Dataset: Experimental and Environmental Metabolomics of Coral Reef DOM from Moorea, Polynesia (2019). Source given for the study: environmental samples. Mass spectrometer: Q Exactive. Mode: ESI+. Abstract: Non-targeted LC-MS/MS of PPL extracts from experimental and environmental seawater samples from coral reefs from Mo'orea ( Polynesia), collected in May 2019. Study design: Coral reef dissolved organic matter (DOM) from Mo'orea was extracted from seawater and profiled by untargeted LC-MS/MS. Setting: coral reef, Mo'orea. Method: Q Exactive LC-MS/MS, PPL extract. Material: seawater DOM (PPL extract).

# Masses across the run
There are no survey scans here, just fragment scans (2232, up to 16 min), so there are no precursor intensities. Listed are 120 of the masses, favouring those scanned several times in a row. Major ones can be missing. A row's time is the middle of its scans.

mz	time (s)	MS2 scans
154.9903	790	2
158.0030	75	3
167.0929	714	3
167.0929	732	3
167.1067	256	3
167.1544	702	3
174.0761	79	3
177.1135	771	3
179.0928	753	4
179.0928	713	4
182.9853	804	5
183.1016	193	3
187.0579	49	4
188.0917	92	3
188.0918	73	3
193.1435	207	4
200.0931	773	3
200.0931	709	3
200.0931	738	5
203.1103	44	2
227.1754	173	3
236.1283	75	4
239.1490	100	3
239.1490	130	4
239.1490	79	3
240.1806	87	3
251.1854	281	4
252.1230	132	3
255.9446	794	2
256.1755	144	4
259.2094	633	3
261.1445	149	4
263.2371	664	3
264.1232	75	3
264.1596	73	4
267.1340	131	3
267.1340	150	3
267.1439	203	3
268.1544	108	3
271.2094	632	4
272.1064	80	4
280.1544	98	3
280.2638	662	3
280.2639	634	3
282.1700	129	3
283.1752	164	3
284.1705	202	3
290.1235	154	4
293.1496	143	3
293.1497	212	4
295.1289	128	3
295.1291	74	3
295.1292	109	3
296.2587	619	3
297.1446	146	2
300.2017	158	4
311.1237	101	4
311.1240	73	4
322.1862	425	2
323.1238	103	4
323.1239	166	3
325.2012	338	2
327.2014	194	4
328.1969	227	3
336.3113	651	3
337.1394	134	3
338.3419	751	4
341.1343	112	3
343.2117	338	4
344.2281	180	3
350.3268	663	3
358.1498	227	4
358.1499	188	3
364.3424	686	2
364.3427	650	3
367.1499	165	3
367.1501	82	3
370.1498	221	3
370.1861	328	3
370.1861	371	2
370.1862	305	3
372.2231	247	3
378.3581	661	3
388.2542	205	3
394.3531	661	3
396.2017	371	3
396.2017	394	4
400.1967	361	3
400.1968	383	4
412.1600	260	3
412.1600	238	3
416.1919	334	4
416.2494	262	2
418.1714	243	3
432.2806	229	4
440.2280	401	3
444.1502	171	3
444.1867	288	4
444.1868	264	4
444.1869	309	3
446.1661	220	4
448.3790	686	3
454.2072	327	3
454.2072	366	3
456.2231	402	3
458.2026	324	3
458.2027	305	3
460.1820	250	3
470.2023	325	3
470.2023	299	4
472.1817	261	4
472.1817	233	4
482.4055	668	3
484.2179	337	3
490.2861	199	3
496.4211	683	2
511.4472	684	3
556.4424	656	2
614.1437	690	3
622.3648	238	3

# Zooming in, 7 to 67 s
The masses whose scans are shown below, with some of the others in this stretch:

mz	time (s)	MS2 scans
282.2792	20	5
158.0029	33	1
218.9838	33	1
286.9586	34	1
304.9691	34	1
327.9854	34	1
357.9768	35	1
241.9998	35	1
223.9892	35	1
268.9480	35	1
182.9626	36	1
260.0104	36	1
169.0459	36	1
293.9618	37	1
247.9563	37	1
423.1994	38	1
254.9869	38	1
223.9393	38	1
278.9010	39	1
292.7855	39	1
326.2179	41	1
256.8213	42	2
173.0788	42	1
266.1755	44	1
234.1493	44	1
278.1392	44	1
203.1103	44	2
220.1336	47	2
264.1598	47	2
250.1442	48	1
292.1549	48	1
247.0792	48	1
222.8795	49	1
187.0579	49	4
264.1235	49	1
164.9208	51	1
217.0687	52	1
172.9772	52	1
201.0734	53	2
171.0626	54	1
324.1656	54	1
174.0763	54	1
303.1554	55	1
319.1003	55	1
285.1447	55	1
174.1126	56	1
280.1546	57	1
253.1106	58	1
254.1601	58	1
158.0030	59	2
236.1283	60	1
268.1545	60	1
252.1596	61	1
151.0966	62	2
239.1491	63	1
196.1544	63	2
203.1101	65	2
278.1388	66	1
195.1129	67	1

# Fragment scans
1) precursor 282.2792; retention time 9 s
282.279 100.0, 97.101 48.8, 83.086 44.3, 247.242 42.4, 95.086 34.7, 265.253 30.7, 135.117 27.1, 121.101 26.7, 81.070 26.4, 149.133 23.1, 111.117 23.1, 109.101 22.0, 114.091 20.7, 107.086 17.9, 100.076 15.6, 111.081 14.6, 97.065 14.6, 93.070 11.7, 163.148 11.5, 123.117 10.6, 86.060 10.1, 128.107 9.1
A weak lead: FA 18:1 amide, C18H35NO, [M+H]+. Estimated probability 0.64.
Peak formulas, by exact mass:
- 282.279: precursor
- 265.253: C18H33O+ (NH3 lost)
- 247.242: C18H31+ (H2O + NH3 lost)
- 149.133: C11H17+
- 135.117: C10H15+
- 128.107: C7H14NO+ (C11H22 lost)
- 123.117: C9H15+ (C9H21NO lost)
- 121.101: C9H13+
- 114.091: C6H12NO+ (C12H24 lost)
- 111.117: C8H15+ (C10H21NO lost)
- 111.081: C7H11O+ (C11H25N lost)
- 109.101: C8H13+ (C10H23NO lost)
- 107.086: C8H11+
- 100.076: C5H10NO+ (C13H26 lost)
- 97.101: C7H13+ (C11H23NO lost)
- 97.065: C6H9O+ (C12H27N lost)
- 95.086: C7H11+ (C11H25NO lost)
- 93.070: C7H9+
- 86.060: C4H8NO+ (C14H28 lost)
- 83.086: C6H11+ (C12H25NO lost)
- 81.070: C6H9+

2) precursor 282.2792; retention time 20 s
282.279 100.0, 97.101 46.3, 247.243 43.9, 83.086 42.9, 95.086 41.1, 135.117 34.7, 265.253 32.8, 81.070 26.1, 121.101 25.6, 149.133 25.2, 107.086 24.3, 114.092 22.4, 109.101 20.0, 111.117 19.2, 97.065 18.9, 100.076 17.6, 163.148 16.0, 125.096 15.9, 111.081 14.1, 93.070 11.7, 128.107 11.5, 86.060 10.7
A weak lead: FA 18:1 amide, C18H35NO, [M+H]+. Estimated probability 0.64.
Peak formulas, by exact mass:
- 282.279: precursor
- 265.253: C18H33O+ (NH3 lost)
- 247.243: C18H31+ (H2O + NH3 lost)
- 149.133: C11H17+
- 135.117: C10H15+
- 128.107: C7H14NO+ (C11H22 lost)
- 125.096: C8H13O+ (C10H23N lost)
- 121.101: C9H13+
- 114.092: C6H12NO+ (C12H24 lost)
- 111.117: C8H15+ (C10H21NO lost)
- 111.081: C7H11O+ (C11H25N lost)
- 109.101: C8H13+ (C10H23NO lost)
- 107.086: C8H11+
- 100.076: C5H10NO+ (C13H26 lost)
- 97.101: C7H13+ (C11H23NO lost)
- 97.065: C6H9O+ (C12H27N lost)
- 95.086: C7H11+ (C11H25NO lost)
- 93.070: C7H9+
- 86.060: C4H8NO+ (C14H28 lost)
- 83.086: C6H11+ (C12H25NO lost)
- 81.070: C6H9+

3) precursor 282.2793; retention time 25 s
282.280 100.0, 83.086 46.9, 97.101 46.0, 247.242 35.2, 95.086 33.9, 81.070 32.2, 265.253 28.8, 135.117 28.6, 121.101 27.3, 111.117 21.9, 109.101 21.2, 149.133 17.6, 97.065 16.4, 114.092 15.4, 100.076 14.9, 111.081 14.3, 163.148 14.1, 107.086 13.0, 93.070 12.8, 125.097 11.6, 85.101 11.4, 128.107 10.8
A weak lead: FA 18:1 amide, C18H35NO, [M+H]+. Estimated probability 0.64.
Peak formulas, by exact mass:
- 282.280: precursor
- 265.253: C18H33O+ (NH3 lost)
- 247.242: C18H31+ (H2O + NH3 lost)
- 149.133: C11H17+
- 135.117: C10H15+
- 128.107: C7H14NO+ (C11H22 lost)
- 125.097: C8H13O+ (C10H23N lost)
- 121.101: C9H13+
- 114.092: C6H12NO+ (C12H24 lost)
- 111.117: C8H15+ (C10H21NO lost)
- 111.081: C7H11O+ (C11H25N lost)
- 109.101: C8H13+ (C10H23NO lost)
- 107.086: C8H11+
- 100.076: C5H10NO+ (C13H26 lost)
- 97.101: C7H13+ (C11H23NO lost)
- 97.065: C6H9O+ (C12H27N lost)
- 95.086: C7H11+ (C11H25NO lost)
- 93.070: C7H9+
- 85.101: C6H13+ (C12H23NO lost)
- 83.086: C6H11+ (C12H25NO lost)
- 81.070: C6H9+

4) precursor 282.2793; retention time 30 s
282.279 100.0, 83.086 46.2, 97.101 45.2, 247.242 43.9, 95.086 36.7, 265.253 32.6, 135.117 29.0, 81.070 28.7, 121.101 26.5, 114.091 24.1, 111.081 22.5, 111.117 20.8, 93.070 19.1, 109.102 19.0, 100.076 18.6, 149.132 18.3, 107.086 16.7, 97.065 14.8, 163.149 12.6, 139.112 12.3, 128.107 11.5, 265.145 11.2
A weak lead: FA 18:1 amide, C18H35NO, [M+H]+. Estimated probability 0.64.
Peak formulas, by exact mass:
- 282.279: precursor
- 265.253: C18H33O+ (NH3 lost)
- 247.242: C18H31+ (H2O + NH3 lost)
- 149.132: C11H17+
- 139.112: C9H15O+ (C9H21N lost)
- 135.117: C10H15+
- 128.107: C7H14NO+ (C11H22 lost)
- 121.101: C9H13+
- 114.091: C6H12NO+ (C12H24 lost)
- 111.117: C8H15+ (C10H21NO lost)
- 111.081: C7H11O+ (C11H25N lost)
- 109.102: C8H13+ (C10H23NO lost)
- 107.086: C8H11+
- 100.076: C5H10NO+ (C13H26 lost)
- 97.101: C7H13+ (C11H23NO lost)
- 97.065: C6H9O+ (C12H27N lost)
- 95.086: C7H11+ (C11H25NO lost)
- 93.070: C7H9+
- 83.086: C6H11+ (C12H25NO lost)
- 81.070: C6H9+

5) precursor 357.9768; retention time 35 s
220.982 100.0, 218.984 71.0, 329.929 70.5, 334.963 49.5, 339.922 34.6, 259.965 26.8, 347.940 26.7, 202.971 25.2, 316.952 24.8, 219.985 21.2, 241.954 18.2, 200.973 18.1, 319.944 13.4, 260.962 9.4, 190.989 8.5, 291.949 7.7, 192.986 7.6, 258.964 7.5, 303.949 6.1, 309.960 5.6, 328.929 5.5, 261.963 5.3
Reads as inorganic or metal-containing ion. Estimated probability 0.80.

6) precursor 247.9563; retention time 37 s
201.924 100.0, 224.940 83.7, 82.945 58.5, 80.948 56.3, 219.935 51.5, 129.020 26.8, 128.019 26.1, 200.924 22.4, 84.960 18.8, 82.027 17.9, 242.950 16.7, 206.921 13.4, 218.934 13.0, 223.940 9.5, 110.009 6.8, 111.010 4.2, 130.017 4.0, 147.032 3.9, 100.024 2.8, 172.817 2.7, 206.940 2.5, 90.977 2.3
Reads as inorganic or metal-containing ion. Estimated probability 0.80.

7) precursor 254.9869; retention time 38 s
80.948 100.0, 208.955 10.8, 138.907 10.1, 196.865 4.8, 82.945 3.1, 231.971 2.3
Reads as inorganic or metal-containing ion. Estimated probability 0.80.

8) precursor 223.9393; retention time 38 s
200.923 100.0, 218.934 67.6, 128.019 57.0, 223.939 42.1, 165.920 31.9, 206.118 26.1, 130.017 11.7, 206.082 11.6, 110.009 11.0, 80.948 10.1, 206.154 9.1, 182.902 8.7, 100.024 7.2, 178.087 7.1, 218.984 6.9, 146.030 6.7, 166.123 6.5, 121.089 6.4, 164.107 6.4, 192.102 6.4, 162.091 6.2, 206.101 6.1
No confident formula. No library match.

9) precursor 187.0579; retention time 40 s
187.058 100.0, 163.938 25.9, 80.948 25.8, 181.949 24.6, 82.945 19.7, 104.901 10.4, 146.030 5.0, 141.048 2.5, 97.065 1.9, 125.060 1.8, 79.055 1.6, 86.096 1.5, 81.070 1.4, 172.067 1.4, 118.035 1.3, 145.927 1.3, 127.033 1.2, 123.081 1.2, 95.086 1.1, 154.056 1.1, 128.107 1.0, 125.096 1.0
Ion formula probably C6H12NaO5+. This scan alone may not settle the call.

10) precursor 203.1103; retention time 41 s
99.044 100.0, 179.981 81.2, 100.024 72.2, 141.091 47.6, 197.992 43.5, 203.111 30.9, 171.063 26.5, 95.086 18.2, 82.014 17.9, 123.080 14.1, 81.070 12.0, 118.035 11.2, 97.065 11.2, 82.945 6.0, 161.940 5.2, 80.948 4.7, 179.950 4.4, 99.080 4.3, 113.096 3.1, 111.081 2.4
Ion formula probably C10H19O2S+. This scan alone may not settle the call.

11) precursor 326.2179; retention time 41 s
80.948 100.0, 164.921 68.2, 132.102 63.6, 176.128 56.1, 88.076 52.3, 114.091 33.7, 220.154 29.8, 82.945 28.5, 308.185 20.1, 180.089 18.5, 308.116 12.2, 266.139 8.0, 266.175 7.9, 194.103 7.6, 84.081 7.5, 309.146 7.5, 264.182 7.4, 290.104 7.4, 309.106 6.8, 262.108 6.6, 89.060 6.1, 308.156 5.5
Ion formula probably C14H32NO7+. This scan alone may not settle the call.

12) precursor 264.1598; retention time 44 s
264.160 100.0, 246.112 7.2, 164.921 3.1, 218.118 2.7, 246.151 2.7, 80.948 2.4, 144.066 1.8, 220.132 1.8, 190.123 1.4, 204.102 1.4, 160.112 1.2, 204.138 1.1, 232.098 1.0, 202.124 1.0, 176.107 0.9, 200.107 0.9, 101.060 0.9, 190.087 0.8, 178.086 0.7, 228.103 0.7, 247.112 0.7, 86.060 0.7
The ion is C15H22NO3+.

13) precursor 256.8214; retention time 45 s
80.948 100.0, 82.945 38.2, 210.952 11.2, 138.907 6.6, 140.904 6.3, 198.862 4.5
Reads as inorganic or metal-containing ion. Estimated probability 0.80.

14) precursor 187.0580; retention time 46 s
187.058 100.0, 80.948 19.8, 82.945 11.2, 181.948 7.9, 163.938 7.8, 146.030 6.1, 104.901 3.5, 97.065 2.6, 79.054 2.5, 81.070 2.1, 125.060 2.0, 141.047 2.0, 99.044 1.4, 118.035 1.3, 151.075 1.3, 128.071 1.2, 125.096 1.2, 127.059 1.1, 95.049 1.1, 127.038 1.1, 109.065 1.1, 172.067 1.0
Ion formula probably C6H12NaO5+.

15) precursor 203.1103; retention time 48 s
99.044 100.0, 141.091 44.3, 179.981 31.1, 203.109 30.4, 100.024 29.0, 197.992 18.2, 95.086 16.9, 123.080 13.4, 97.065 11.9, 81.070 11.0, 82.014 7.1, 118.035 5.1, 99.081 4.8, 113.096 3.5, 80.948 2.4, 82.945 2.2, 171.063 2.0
Ion formula probably C10H19O2S+. This scan alone may not settle the call. Estimated probability 0.89.
Peak formulas, by exact mass:
- 203.109: precursor
- 141.091: C8H13O2+ (C2H6S lost)
- 123.080: C8H11O+
- 99.081: C6H11O+ (C4H8OS lost)
- 99.044: C5H7O2+ (C5H12S lost)
- 97.065: C6H9O+ (C4H10OS lost)
- 95.086: C7H11+ (C3H8O2S lost)
- 81.070: C6H9+ (C4H10O2S lost)

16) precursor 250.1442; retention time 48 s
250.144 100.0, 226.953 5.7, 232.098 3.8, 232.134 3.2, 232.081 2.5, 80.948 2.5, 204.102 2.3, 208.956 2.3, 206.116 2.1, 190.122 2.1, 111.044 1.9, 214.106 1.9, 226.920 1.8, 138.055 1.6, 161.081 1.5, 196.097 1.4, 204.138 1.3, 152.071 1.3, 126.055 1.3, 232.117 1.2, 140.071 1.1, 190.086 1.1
Ion formula probably C14H20NO3+.

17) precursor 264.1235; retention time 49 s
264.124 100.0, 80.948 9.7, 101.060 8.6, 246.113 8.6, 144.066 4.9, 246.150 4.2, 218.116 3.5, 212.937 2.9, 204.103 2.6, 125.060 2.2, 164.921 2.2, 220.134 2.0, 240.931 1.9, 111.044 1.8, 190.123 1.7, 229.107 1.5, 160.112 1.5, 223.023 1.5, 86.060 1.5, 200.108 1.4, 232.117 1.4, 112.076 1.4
Likely formula C14H17NO4 ([M+H]+, ion C14H18NO4+). Estimated probability 0.76.
Peak formulas, by exact mass:
- 264.124: precursor
- 246.113: C14H16NO3+ (H2O lost)
- 220.134: C13H18NO2+ (CO2 lost)
- 204.103: C12H14NO2+ (C2H4O2 lost)
- 200.108: C13H14NO+ (CH2O2 + H2O lost)
- 190.123: C12H16NO+ (C2H2O3 lost)
- 160.112: C11H14N+ (C3H4O4 lost)
- 144.066: C6H10NO3+ (C8H8O lost)
- 125.060: C7H9O2+ (C7H9NO2 lost)
- 112.076: C6H10NO+ (C8H8O3 lost)
- 111.044: C6H7O2+ (C8H11NO2 lost)
- 101.060: C5H9O2+ (C9H9NO2 lost)
- 86.060: C4H8NO+ (C10H10O3 lost)

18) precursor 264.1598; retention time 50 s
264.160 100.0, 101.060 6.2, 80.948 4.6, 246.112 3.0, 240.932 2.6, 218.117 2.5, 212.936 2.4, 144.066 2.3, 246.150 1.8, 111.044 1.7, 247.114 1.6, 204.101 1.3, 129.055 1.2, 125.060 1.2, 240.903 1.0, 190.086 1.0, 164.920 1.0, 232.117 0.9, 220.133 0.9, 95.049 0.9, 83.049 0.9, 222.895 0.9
Likely formula C15H21NO3 ([M+H]+, ion C15H22NO3+). Estimated probability 0.90.
Peak formulas, by exact mass:
- 264.160: precursor
- 220.133: C13H18NO2+ (C2H4O lost)
- 218.117: C13H16NO2+ (C2H6O lost)
- 204.101: C12H14NO2+ (C3H8O lost)
- 190.086: C11H12NO2+ (C4H10O lost)
- 144.066: C6H10NO3+ (C9H12 lost)
- 129.055: C6H9O3+ (C9H13N lost)
- 125.060: C7H9O2+ (C8H13NO lost)
- 111.044: C6H7O2+ (C9H15NO lost)
- 101.060: C5H9O2+ (C10H13NO lost)
- 95.049: C6H7O+ (C9H15NO2 lost)
- 83.049: C5H7O+ (C10H15NO2 lost)

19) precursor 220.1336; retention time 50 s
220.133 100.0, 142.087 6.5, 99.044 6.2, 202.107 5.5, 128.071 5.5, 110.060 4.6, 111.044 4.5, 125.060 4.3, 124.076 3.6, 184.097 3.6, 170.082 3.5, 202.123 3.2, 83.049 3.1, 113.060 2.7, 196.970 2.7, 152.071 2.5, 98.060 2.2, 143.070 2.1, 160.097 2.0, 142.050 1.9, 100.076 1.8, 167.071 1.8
Likely formula C13H17NO2 ([M+H]+, ion C13H18NO2+). Estimated probability 0.78.
Peak formulas, by exact mass:
- 220.133: precursor
- 202.123: C13H16NO+ (H2O lost)
- 152.071: C8H10NO2+ (C5H8 lost)
- 142.087: C7H12NO2+ (C6H6 lost)
- 128.071: C6H10NO2+ (C7H8 lost)
- 125.060: C7H9O2+ (C6H9N lost)
- 124.076: C7H10NO+ (C6H8O lost)
- 113.060: C6H9O2+ (C7H9N lost)
- 111.044: C6H7O2+ (C7H11N lost)
- 110.060: C6H8NO+ (C7H10O lost)
- 100.076: C5H10NO+ (C8H8O lost)
- 99.044: C5H7O2+ (C8H11N lost)
- 98.060: C5H8NO+ (C8H10O lost)
- 83.049: C5H7O+ (C8H11NO lost)

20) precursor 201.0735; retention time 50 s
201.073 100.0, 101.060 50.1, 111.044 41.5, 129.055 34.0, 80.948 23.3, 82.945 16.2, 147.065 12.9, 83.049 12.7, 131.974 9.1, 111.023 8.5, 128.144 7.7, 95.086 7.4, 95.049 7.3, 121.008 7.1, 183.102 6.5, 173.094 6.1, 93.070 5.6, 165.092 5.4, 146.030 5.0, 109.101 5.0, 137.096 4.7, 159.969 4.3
Likely formula C7H14O5 ([M+Na]+, ion C7H14NaO5+). This scan alone may not settle the call. Estimated probability 0.73.
Peak formulas, by exact mass:
- 201.073: precursor
- 147.065: C6H11O4+ (CH3NaO lost)
- 129.055: C6H9O3+
- 111.044: C6H7O2+
- 101.060: C5H9O2+ (C2H5NaO3 lost)
- 95.049: C6H7O+
- 93.070: C7H9+
- 83.049: C5H7O+

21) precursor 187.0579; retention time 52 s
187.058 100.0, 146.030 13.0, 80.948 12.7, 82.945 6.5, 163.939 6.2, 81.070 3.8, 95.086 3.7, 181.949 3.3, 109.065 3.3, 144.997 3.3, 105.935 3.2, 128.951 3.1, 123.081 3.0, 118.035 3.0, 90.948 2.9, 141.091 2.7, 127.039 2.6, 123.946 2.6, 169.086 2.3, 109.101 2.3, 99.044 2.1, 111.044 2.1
Ion formula probably C6H12NaO5+. This scan alone may not settle the call.

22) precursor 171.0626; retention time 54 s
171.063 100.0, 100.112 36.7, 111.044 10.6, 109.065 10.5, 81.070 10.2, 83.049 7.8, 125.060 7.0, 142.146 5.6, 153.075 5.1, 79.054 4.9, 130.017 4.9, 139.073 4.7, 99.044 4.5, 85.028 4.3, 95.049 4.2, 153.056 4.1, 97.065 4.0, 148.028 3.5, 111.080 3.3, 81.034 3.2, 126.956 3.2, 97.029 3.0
Ion formula probably C6H12NaO4+. This spectrum alone may not be enough to confirm it.

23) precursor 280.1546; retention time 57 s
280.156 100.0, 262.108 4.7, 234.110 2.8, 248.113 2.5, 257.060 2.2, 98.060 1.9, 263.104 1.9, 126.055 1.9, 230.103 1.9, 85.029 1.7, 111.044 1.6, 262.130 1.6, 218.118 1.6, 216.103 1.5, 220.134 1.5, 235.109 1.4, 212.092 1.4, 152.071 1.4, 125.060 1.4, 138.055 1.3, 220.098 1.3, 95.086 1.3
Ion formula probably C15H22NO4+. Estimated probability 0.85.
Peak formulas, by exact mass:
- 280.156: precursor
- 220.134: C13H18NO2+ (C2H4O2 lost)
- 220.098: C12H14NO3+ (C3H8O lost)
- 218.118: C13H16NO2+ (C2H6O2 lost)
- 216.103: C13H14NO2+
- 212.092: C10H14NO4+ (C5H8 lost)
- 152.071: C8H10NO2+ (C7H12O2 lost)
- 138.055: C7H8NO2+ (C8H14O2 lost)
- 126.055: C6H8NO2+ (C9H14O2 lost)
- 125.060: C7H9O2+ (C8H13NO2 lost)
- 111.044: C6H7O2+ (C9H15NO2 lost)
- 98.060: C5H8NO+ (C10H14O3 lost)
- 95.086: C7H11+ (C8H11NO4 lost)
- 85.029: C4H5O2+ (C11H17NO2 lost)

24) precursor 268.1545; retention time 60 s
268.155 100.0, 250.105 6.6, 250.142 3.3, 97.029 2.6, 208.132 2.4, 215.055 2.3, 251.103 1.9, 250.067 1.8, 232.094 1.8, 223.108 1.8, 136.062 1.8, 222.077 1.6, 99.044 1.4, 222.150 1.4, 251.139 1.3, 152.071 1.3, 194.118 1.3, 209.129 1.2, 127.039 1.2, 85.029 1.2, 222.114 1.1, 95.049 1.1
Likely formula C14H21NO4 ([M+H]+, ion C14H22NO4+).

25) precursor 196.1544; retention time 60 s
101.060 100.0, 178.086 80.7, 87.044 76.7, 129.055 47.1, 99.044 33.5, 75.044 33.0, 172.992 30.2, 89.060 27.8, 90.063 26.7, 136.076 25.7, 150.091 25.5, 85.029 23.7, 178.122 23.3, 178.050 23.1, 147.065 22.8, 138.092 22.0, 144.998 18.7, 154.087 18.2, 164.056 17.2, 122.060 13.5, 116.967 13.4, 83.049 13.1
Ion formula probably C8H22NO4+.

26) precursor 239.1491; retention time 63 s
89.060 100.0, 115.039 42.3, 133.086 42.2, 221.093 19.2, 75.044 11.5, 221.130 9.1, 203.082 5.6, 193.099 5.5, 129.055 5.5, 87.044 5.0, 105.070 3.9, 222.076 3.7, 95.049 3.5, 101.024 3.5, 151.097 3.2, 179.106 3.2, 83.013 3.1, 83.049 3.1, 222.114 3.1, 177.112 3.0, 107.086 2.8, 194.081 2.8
Tentative formulas, best first: C10H23O6+, score 0.72. Top candidate: [M+H]+ of C10H22O6. Under C10H23O6+: fragments: 133.086 C6H13O3+, 129.055 C6H9O3+, 115.039 C5H7O3+, 89.060 C4H9O2+, 87.044 C4H7O2+, 75.044 C3H7O2+. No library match.

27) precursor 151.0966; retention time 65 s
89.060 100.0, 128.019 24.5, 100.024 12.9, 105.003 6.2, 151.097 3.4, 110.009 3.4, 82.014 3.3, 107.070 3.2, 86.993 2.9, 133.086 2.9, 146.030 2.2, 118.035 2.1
[M+H]+ of C6H14O4, probably Triethylene glycol, OCCOCCOCCO. Estimated probability 0.80. Likely class: Organooxygen compounds.
Peak formulas, by exact mass:
- 151.097: precursor
- 89.060: C4H9O2+ from *CCOCCO
Structure candidates for C6H14O4 [M+H]+, most likely first:
- Triethylene glycol, OCCOCCOCCO, p=0.80
- something else, p=0.20

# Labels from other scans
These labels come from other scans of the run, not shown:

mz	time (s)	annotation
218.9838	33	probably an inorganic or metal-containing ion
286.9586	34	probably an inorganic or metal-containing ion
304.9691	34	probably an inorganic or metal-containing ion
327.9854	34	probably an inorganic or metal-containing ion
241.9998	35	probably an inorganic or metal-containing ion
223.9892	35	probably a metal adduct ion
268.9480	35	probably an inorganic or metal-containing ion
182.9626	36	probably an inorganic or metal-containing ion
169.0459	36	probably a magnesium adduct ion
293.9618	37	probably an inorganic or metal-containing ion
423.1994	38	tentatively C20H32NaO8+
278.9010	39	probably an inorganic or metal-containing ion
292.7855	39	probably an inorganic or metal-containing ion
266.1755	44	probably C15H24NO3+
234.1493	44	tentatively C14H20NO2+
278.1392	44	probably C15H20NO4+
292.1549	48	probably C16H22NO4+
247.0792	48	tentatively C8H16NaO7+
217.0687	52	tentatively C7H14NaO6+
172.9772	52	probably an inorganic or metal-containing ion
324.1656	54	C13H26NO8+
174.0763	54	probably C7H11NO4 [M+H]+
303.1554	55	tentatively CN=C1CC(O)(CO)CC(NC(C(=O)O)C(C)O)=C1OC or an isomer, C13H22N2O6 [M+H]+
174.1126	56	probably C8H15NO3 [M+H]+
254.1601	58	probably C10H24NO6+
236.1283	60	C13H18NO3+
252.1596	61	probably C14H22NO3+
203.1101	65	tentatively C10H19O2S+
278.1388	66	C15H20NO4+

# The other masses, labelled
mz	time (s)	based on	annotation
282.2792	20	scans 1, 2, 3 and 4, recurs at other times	tentatively FA 18:1 amide, C18H35NO [M+H]+, usually a lab contaminant (perhaps background, or a peak's tail)
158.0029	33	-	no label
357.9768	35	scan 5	probably an inorganic or metal-containing ion
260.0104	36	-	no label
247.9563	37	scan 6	probably an inorganic or metal-containing ion
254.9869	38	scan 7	probably an inorganic or metal-containing ion
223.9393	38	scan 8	no label
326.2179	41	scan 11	tentatively C14H32NO7+
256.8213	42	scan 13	probably an inorganic or metal-containing ion
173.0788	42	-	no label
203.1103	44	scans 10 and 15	tentatively C10H19O2S+
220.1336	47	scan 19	probably C13H17NO2 [M+H]+
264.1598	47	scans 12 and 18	probably C15H21NO3 [M+H]+
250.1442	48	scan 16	tentatively C14H20NO3+
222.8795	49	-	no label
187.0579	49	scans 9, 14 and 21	tentatively C6H12NaO5+
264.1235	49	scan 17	probably C14H17NO4 [M+H]+
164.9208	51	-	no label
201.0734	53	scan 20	probably C7H14O5 [M+Na]+
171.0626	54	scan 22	tentatively C6H12NaO4+
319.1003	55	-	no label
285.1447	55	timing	probably [M+H-H2O]+ of the molecule that gives 303.1554 (tentatively CN=C1CC(O)(CO)CC(NC(C(=O)O)C(C)O)=C1OC or an isomer)
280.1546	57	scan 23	tentatively C15H22NO4+
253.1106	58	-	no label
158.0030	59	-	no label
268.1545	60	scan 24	probably C14H21NO4 [M+H]+
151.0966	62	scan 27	likely Triethylene glycol, C6H14O4 [M+H]+, usually a lab contaminant
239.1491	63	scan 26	no label
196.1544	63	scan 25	tentatively C8H22NO4+
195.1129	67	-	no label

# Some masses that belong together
- At 55 s, 2 masses probably come from one molecule, tentatively CN=C1CC(O)(CO)CC(NC(C(=O)O)C(C)O)=C1OC or an isomer (C13H22N2O6): 303.1554 [M+H]+ and 285.1447 [M+H-H2O]+.